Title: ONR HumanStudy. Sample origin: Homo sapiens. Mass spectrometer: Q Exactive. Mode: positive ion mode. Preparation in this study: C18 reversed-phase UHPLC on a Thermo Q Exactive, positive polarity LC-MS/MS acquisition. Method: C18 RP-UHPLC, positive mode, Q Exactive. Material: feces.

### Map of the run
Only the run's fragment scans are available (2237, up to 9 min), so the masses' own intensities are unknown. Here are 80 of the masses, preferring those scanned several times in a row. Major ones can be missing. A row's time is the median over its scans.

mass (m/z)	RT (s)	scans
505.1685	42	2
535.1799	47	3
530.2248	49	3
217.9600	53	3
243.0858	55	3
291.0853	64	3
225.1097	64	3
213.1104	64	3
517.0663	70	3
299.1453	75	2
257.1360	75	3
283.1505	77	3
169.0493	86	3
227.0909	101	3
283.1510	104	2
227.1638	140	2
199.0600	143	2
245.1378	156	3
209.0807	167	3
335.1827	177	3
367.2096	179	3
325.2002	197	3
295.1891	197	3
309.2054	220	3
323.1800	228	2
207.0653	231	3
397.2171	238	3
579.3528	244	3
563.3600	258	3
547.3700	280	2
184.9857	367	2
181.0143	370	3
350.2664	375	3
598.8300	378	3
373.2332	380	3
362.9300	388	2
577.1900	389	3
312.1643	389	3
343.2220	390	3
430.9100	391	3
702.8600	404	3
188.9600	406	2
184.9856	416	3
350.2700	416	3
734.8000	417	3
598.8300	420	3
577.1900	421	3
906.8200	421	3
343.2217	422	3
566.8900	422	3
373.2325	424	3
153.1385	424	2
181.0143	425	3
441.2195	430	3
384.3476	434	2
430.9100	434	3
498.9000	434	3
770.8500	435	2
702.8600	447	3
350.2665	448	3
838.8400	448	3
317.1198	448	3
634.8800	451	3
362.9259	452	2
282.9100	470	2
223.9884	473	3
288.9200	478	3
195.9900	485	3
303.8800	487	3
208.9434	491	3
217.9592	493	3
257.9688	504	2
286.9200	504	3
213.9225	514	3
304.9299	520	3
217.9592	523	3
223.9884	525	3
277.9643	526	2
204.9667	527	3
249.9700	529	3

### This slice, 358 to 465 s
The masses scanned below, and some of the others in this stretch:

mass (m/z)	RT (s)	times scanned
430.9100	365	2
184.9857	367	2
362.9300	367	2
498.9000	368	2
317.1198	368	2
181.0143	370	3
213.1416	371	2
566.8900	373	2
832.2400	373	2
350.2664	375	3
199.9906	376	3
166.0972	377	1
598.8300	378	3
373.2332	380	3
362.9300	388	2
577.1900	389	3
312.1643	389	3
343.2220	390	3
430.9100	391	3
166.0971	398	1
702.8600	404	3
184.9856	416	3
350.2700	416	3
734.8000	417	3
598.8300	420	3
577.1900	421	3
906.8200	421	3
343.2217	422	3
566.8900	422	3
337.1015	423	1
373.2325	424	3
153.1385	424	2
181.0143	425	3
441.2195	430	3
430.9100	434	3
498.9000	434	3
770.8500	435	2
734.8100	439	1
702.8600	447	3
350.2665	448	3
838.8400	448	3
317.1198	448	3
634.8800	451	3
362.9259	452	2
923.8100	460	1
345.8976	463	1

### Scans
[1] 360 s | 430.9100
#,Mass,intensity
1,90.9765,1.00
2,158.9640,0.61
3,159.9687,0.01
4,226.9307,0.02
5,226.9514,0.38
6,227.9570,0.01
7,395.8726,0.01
Reads as salt cluster ion. Confidence 0.80.

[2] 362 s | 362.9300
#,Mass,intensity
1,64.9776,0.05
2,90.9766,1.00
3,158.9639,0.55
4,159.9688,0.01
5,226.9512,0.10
Reads as salt cluster ion. Confidence 0.97.

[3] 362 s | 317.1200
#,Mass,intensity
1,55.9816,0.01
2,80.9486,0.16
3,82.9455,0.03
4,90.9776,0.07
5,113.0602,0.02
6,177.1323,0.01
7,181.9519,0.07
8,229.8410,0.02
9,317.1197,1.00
Ion formula probably C12H22NaO8+. This ion alone may not settle the call.

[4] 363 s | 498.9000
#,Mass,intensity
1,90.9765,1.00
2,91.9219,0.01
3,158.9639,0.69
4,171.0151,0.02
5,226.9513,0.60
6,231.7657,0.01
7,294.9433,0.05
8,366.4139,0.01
Reads as salt cluster ion. Confidence 0.96.

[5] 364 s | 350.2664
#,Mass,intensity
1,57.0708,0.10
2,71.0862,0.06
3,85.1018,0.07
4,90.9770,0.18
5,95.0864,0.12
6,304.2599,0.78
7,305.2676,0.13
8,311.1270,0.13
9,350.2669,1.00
Ion formula probably C21H36NO3+. This scan alone may not settle the call.

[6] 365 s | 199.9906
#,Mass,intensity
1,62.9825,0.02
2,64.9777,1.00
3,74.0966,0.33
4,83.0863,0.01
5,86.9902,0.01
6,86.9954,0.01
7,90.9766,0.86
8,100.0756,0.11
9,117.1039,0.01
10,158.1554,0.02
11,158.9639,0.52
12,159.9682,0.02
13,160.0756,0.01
Reads as inorganic or metal-containing ion. Confidence 0.80.

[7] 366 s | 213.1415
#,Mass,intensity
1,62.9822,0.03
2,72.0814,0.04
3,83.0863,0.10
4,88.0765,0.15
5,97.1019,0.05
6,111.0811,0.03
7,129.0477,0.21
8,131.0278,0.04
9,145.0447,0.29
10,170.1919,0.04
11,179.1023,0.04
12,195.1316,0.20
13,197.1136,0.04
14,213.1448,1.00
Losses from the precursor: H2O to 195.1316. By mass alone: 97.1019 C7H13+, 83.0863 C6H11+, 72.0814 C4H10N+. Formula: undetermined. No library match.

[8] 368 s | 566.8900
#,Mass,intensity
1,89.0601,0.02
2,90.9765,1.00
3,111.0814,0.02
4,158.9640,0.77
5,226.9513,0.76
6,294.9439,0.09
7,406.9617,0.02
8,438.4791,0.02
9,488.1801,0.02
Reads as salt cluster ion. Confidence 0.80.

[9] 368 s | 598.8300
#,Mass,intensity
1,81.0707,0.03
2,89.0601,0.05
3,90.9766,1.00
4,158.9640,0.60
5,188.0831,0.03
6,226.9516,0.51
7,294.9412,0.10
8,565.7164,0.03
Reads as inorganic or metal-containing ion. Confidence 0.80.

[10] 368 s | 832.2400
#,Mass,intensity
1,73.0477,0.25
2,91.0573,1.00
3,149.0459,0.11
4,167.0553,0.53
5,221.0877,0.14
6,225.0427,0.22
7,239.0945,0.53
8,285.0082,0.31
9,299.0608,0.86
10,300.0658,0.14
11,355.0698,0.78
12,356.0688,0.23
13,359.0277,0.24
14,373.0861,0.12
Reads as siloxane background ion. Confidence 0.95.

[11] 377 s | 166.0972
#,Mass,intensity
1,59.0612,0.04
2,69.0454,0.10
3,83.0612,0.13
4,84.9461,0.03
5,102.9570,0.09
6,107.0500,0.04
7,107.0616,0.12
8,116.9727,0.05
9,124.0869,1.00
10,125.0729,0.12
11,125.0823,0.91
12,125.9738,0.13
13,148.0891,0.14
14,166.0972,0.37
Ion C8H12N3O+, likely [M+H]+ of C8H11N3O; structure open. Confidence 0.87.
Candidates for C8H11N3O [M+H]+, with the chance of each: N-(2,5-dimethylpyrimidin-4-yl)acetamide, CC(=O)Nc1nc(C)ncc1C (in silico) (0.09); CC(=O)Nc1cnc(C)nc1C (in silico) (0.04); CC(=O)Nc1nc(C)cnc1C (in silico) (0.04); something else (0.83)
Annotated peaks: 59.0612 C2H7N2+; 69.0454 C3H5N2+; 83.0612 C4H7N2+; 107.0500 C7H7O+; 107.0616 C6H7N2+; 124.0869 C6H10N3+; 166.0972 precursor

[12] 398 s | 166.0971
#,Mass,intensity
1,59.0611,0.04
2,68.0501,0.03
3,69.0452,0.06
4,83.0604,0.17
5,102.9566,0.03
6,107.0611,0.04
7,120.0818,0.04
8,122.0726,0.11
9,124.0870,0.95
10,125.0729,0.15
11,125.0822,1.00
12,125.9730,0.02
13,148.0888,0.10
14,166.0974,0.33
Ion C8H12N3O+, likely [M+H]+ of C8H11N3O; structure open. Confidence 0.88.
Candidates for C8H11N3O [M+H]+, with the chance of each: N-(2,5-dimethylpyrimidin-4-yl)acetamide, CC(=O)Nc1nc(C)ncc1C (in silico) (0.09); CC(=O)Nc1cnc(C)nc1C (in silico) (0.04); CC(=O)Nc1nc(C)cnc1C (in silico) (0.04); something else (0.83)
Annotated peaks: 59.0611 C2H7N2+; 69.0452 C3H5N2+; 83.0604 C4H7N2+; 124.0870 C6H10N3+; 166.0974 precursor

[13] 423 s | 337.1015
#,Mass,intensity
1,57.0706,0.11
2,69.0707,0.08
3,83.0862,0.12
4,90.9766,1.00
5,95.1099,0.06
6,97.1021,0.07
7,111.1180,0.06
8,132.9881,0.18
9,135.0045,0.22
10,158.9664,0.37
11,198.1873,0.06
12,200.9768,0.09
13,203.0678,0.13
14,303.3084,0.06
By mass alone: 111.1180 C8H15+, 97.1021 C7H13+, 83.0862 C6H11+, 69.0707 C5H9+, 57.0706 C4H9+. Formula: undetermined. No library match.

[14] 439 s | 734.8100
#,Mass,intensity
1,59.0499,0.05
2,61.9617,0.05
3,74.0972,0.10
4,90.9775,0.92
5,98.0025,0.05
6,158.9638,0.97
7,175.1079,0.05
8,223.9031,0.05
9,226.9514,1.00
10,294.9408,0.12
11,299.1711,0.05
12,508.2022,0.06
Probably not a sample metabolite as such: salt cluster ion, C8H4O10Cl2F12Na6K+. Confidence 0.60.

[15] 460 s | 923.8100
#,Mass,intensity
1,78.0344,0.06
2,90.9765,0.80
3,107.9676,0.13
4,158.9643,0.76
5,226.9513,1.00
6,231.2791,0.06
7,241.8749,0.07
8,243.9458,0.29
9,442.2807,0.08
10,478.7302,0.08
Probably not a sample metabolite as such: salt cluster ion, C12H12NO27Na14+. Confidence 0.84.

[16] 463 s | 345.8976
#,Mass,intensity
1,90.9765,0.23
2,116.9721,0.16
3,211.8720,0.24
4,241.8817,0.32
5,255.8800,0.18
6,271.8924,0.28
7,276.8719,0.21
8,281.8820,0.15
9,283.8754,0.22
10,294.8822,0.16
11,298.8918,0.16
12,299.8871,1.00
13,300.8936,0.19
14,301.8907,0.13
Reads as inorganic or metal-containing ion. Confidence 0.80.

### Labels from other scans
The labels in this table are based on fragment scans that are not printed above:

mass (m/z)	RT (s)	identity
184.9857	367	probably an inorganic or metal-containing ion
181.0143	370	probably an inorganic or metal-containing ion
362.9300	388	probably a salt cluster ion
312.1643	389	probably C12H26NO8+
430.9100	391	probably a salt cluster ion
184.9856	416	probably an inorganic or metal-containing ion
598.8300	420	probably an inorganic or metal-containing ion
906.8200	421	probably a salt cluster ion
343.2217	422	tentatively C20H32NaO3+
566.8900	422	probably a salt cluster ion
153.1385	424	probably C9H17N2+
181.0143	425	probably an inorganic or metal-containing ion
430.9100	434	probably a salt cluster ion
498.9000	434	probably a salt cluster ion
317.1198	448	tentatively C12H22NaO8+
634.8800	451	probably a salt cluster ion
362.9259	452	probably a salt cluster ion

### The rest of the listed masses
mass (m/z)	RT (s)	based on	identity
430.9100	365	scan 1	probably a salt cluster ion
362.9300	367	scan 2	probably a salt cluster ion
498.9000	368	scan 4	probably a salt cluster ion
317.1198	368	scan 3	tentatively C12H22NaO8+
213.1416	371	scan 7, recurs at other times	unknown (perhaps background, or a peak's tail)
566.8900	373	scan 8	probably a salt cluster ion
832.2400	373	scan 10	probably a siloxane background ion
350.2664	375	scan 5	tentatively C21H36NO3+
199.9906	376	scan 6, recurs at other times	probably an inorganic or metal-containing ion (perhaps background, or a peak's tail)
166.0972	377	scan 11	probably C8H11N3O [M+H]+
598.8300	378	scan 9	probably an inorganic or metal-containing ion
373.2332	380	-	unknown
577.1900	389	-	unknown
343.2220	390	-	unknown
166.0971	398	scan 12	probably C8H11N3O [M+H]+
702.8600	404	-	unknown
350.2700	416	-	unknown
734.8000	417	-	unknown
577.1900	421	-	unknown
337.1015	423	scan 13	unknown
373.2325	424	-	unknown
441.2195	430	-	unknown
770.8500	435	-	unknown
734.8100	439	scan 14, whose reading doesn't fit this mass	unknown
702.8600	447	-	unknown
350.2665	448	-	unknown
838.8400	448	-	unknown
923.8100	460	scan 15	probably a salt cluster ion
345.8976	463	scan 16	probably an inorganic or metal-containing ion